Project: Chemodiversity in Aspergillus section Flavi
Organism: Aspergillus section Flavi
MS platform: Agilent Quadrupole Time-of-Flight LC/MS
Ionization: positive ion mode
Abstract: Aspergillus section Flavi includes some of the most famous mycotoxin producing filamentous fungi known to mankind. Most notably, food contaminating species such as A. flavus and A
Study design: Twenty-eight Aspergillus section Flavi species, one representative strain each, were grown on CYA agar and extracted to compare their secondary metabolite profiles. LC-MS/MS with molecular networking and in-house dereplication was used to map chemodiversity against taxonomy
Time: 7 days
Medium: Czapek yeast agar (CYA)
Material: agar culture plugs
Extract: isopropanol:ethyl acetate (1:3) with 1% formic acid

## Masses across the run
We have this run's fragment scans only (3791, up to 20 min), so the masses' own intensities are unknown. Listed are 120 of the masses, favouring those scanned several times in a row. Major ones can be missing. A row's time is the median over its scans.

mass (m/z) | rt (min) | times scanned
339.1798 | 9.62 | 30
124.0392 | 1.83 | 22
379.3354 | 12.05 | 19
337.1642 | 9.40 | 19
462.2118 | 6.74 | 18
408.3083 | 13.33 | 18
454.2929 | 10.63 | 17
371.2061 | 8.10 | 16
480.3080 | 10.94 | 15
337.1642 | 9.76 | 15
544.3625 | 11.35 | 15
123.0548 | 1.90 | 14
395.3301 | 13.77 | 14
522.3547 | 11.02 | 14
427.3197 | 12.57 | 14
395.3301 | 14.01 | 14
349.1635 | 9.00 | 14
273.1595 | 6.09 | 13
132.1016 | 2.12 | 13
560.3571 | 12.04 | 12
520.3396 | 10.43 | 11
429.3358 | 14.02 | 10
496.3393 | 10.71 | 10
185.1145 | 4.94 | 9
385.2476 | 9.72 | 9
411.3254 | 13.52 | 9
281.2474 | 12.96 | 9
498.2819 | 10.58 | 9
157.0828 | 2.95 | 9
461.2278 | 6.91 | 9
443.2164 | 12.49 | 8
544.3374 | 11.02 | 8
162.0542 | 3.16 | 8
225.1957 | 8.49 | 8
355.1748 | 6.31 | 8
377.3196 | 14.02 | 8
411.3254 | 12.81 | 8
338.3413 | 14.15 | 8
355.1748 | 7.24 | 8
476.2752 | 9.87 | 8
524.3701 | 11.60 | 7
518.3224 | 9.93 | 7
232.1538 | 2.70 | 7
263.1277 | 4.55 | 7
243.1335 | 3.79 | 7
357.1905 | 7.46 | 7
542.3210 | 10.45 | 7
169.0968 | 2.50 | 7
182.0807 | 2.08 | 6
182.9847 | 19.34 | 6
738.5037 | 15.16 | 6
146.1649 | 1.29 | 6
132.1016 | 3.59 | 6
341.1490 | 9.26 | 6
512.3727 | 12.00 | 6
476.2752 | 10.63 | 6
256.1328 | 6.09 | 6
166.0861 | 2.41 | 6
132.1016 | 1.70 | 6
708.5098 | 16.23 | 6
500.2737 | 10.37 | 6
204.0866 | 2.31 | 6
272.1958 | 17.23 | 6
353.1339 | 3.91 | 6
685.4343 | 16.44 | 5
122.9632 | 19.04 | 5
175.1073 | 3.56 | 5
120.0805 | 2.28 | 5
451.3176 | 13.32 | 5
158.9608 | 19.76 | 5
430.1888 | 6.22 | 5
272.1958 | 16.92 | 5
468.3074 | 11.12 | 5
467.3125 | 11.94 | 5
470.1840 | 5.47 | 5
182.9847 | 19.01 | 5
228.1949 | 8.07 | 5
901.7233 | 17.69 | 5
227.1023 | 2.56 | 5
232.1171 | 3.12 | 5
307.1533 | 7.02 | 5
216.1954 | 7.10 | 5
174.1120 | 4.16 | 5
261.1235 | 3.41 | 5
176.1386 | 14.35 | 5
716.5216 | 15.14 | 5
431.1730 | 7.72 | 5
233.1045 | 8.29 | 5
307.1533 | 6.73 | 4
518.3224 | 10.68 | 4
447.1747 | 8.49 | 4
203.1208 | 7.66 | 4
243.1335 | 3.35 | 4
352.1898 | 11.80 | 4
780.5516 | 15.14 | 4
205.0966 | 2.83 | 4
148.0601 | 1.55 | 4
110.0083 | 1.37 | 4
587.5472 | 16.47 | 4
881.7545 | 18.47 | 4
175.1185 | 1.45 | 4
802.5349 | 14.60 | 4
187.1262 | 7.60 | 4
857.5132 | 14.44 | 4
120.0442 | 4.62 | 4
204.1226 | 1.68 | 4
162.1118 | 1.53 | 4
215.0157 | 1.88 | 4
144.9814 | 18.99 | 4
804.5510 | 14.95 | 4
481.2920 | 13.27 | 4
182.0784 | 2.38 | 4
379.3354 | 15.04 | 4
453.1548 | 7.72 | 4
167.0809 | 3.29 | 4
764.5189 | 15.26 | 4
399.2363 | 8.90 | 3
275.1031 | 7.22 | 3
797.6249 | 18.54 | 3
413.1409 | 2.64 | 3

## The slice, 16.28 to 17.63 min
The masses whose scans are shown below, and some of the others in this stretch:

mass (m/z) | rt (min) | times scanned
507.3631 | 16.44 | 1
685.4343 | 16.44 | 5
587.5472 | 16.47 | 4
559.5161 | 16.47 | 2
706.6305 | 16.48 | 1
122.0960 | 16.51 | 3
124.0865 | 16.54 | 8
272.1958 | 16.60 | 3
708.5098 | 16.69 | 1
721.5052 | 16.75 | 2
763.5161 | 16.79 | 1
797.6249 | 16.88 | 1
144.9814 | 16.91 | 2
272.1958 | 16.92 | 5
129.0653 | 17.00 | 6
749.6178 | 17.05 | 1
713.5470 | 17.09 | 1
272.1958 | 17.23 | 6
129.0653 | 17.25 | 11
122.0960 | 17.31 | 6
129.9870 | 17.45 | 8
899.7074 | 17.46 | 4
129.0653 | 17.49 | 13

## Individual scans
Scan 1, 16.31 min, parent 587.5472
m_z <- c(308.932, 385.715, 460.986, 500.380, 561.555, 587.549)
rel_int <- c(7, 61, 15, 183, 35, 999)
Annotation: Likely inorganic or metal-containing ion. Estimated probability 0.65.

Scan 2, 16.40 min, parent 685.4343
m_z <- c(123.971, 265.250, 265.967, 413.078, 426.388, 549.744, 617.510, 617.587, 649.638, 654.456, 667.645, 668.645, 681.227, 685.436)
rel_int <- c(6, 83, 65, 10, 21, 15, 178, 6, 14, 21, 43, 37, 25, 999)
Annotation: The ion is C42H63NaO4P+. This ion alone may not settle the call.

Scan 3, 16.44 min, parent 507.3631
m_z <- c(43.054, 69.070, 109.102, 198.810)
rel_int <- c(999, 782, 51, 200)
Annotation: Best ion formula, uncertain: C25H51N2O8+. Estimated probability 0.53.
Ranked candidates for C25H47NO8 [M+NH4]+: 42% AAL Toxin TC1, CCC(C)C(O)C(CC(C)CCCCCCCCC(O)CN)OC(=O)CC(CC(=O)O)C(=O)O | 58% something else
Peak formulas, by exact mass: 43.054 C3H7+ | 69.070 C5H9+

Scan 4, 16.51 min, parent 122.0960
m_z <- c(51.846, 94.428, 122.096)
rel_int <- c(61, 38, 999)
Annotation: The ion is C8H12N+. A better scan would help confirm this.

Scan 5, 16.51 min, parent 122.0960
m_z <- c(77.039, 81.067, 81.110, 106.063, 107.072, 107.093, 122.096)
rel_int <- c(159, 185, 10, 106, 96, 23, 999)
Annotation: The ion is C8H12N+.

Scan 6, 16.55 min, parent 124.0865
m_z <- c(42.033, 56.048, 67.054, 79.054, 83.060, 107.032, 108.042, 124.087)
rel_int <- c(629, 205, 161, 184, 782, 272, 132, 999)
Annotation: The ion is C6H10N3+. A better scan would help confirm this.

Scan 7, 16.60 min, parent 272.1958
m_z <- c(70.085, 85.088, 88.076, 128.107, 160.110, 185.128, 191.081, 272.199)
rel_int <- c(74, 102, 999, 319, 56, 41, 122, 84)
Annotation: Best ion formula, uncertain: C13H26N3O3+. A better scan would help confirm this. Estimated probability 0.60.
Peak formulas, by exact mass: 88.076 C4H10NO+ | 128.107 C7H14NO+ | 185.128 C9H17N2O2+ loss of C4H9NO | 272.199 C13H26N3O3+ precursor

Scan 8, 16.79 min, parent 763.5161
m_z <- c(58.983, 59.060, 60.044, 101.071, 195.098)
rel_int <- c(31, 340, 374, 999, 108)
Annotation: Fragments with one fitting formula: 101.071 C4H9N2O+, 60.044 C2H6NO+, 59.060 C2H7N2+.

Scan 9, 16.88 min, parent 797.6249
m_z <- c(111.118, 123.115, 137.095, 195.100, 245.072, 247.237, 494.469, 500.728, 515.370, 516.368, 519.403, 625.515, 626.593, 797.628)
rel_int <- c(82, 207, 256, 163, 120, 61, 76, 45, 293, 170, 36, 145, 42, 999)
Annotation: The ion is C48H86NaO7+. A better scan would help confirm this.

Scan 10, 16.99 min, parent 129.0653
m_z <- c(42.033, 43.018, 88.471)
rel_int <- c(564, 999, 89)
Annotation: Best ion formula, uncertain: C5H9N2O2+. Estimated probability 0.73.
Peak formulas, by exact mass: 42.033 C2H4N+ loss of C3H5NO2 | 43.018 C2H3O+ loss of C3H6N2O

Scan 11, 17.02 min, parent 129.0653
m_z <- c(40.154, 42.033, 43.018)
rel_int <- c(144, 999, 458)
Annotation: The ion is C5H9N2O2+. A better scan would help confirm this.

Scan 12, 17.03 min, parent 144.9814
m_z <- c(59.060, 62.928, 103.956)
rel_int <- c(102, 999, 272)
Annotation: Best ion formula, uncertain: C2H7ClO3P+. A better scan would help confirm this. Much of the strong signal is not assigned to this ion.

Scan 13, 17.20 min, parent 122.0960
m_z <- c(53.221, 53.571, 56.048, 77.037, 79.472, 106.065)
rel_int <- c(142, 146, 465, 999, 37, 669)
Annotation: C8H12N+; most likely C8H11N as [M+H]+. No structure assigned. Much of the strong signal is not assigned to this ion.

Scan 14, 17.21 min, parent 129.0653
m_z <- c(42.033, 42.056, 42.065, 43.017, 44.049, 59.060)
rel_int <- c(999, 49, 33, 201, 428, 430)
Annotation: Best ion formula, uncertain: C5H9N2O2+. Estimated probability 0.63.
Peak formulas, by exact mass: 42.033 C2H4N+ loss of C3H5NO2 | 44.049 C2H6N+ loss of C3H3NO2 | 59.060 C2H7N2+ loss of C3H2O2

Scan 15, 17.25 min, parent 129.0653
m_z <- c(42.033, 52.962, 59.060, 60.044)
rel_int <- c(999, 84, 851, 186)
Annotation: The ion is C5H9N2O2+. A better scan would help confirm this. Estimated probability 0.93.
Peak formulas, by exact mass: 59.060 C2H7N2+ loss of C3H2O2 | 60.044 C2H6NO+ loss of C3H3NO

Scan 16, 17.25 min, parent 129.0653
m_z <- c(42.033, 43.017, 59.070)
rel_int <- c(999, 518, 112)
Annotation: Best ion formula, uncertain: C5H9N2O2+. Estimated probability 0.51.
Ranked candidates: 9% CC(=O)NCC(N)C(=O)O as [M+H-H2O]+ | 4% N-(2-oxoazetidin-3-yl)acetamide, CC(=O)NC1CNC1=O as [M+H]+ | 87% something else
Peak formulas, by exact mass: 42.033 C2H4N+ loss of C3H5NO2 | 43.017 C2H3O+ loss of C3H6N2O

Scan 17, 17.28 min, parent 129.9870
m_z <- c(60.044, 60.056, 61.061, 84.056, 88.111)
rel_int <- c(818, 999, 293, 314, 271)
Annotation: No annotation.

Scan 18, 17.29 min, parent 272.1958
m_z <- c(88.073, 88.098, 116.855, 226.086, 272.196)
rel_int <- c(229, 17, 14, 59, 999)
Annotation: Best ion formula, uncertain: C13H26N3O3+. A better scan would help confirm this.

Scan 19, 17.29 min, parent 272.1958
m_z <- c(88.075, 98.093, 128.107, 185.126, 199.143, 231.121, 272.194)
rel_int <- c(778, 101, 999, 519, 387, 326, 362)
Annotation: Best ion formula, uncertain: C13H26N3O3+. A better scan would help confirm this. Estimated probability 0.71.
Peak formulas, by exact mass: 88.075 C4H10NO+ | 128.107 C7H14NO+ | 199.143 C10H19N2O2+ loss of C3H7NO | 272.194 C13H26N3O3+ precursor

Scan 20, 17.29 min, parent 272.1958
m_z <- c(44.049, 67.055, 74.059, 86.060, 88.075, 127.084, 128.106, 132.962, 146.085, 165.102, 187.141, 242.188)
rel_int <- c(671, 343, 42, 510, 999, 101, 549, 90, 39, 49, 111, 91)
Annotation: Best ion formula, uncertain: C13H26N3O3+. A better scan would help confirm this. Estimated probability 0.73.
Peak formulas, by exact mass: 44.049 C2H6N+ | 67.055 C5H7+ | 74.059 C3H8NO+ | 86.060 C4H8NO+ | 88.075 C4H10NO+ | 128.106 C7H14NO+

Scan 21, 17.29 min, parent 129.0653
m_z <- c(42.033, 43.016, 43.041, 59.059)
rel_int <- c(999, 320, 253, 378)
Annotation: Best ion formula, uncertain: C5H9N2O2+.

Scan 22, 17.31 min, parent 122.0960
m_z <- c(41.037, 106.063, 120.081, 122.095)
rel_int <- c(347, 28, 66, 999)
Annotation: The ion is C8H12N+.

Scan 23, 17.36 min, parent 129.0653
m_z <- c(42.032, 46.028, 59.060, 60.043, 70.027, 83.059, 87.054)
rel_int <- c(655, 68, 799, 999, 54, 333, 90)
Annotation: The ion is C5H9N2O2+. A better scan would help confirm this. Estimated probability 0.96.
Peak formulas, by exact mass: 46.028 CH4NO+ loss of C4H5NO | 59.060 C2H7N2+ loss of C3H2O2 | 60.043 C2H6NO+ loss of C3H3NO

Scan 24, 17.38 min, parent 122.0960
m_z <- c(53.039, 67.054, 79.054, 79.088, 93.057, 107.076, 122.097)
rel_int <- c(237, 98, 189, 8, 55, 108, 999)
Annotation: The ion is C8H12N+. A better scan would help confirm this. Estimated probability 0.93.
Peak formulas, by exact mass: 53.039 C4H5+ loss of C4H7N | 67.054 C5H7+ loss of C3H5N | 79.054 C6H7+ loss of C2H5N | 93.057 C6H7N+• | 122.097 C8H12N+ precursor

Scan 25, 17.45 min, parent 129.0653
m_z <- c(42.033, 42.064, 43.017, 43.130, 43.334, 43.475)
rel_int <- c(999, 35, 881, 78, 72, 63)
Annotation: Best ion formula, uncertain: C5H9N2O2+. Estimated probability 0.73.
Peak formulas, by exact mass: 42.033 C2H4N+ loss of C3H5NO2 | 43.017 C2H3O+ loss of C3H6N2O

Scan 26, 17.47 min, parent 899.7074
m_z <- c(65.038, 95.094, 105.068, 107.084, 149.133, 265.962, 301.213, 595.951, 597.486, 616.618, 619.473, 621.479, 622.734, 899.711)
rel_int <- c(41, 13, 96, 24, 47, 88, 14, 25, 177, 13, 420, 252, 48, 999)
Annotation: Best ion formula, uncertain: C57H96NaO6+.
Peak formulas, by exact mass: 65.038 C5H5+ | 619.473 C41H63O4+ | 899.711 C57H96NaO6+ precursor

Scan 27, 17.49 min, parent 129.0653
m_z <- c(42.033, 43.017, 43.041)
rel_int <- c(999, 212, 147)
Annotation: The ion is C5H9N2O2+. A better scan would help confirm this. Estimated probability 0.98.
Peak formulas, by exact mass: 42.033 C2H4N+ loss of C3H5NO2

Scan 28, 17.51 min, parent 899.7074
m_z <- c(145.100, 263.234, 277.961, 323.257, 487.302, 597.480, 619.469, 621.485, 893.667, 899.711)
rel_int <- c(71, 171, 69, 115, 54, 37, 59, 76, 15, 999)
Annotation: Best ion formula, uncertain: C57H96NaO6+.
Peak formulas, by exact mass: 145.100 C11H13+ | 263.234 C16H32NaO+ | 323.257 C20H35O3+ | 487.302 C27H44NaO6+ | 899.711 C57H96NaO6+ precursor

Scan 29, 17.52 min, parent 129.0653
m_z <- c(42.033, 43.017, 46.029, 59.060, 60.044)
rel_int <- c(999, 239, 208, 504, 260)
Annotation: Best ion formula, uncertain: C5H9N2O2+. Estimated probability 0.51.
Ranked candidates: 9% CC(=O)NCC(N)C(=O)O as [M+H-H2O]+ | 4% N-(2-oxoazetidin-3-yl)acetamide, CC(=O)NC1CNC1=O as [M+H]+ | 87% something else
Peak formulas, by exact mass: 42.033 C2H4N+ loss of C3H5NO2 | 43.017 C2H3O+ loss of C3H6N2O | 46.029 CH4NO+ loss of C4H5NO | 59.060 C2H7N2+ loss of C3H2O2 | 60.044 C2H6NO+ loss of C3H3NO

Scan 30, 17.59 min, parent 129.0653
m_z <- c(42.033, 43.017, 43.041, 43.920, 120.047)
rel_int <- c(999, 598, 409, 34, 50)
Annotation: Best ion formula, uncertain: C5H9N2O2+. Estimated probability 0.51.
Ranked candidates: 9% CC(=O)NCC(N)C(=O)O as [M+H-H2O]+ | 4% N-(2-oxoazetidin-3-yl)acetamide, CC(=O)NC1CNC1=O as [M+H]+ | 87% something else
Peak formulas, by exact mass: 43.017 C2H3O+ loss of C3H6N2O

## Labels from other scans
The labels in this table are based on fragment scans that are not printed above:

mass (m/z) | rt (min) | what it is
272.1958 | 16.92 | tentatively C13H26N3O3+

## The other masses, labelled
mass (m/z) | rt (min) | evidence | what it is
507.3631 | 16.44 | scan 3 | tentatively C25H51N2O8+
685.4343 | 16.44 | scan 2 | probably C42H63NaO4P+
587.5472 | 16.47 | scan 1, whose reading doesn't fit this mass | unknown
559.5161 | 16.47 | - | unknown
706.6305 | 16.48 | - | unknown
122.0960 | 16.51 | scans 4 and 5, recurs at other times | probably C8H12N+ (perhaps background, or a peak's tail)
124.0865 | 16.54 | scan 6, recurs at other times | probably C6H10N3+ (perhaps background, or a peak's tail)
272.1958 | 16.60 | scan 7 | tentatively C13H26N3O3+
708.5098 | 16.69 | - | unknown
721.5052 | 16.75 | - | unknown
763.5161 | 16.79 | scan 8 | unknown
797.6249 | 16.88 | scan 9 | probably C48H86NaO7+
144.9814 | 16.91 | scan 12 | tentatively C2H7ClO3P+ (the spectrum may be mixed)
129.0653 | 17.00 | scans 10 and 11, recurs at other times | tentatively C5H9N2O2+ (perhaps background, or a peak's tail)
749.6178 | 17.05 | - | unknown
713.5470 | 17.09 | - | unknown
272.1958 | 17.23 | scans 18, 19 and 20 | tentatively C13H26N3O3+
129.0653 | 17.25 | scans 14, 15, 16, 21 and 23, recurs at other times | tentatively C5H9N2O2+ (perhaps background, or a peak's tail)
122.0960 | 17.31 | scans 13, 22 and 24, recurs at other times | probably C8H11N [M+H]+ (the spectrum may be mixed) (perhaps background, or a peak's tail)
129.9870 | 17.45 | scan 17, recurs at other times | unknown (perhaps background, or a peak's tail)
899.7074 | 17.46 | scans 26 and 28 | tentatively C57H96NaO6+
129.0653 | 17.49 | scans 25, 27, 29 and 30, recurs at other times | tentatively C5H9N2O2+ (perhaps background, or a peak's tail)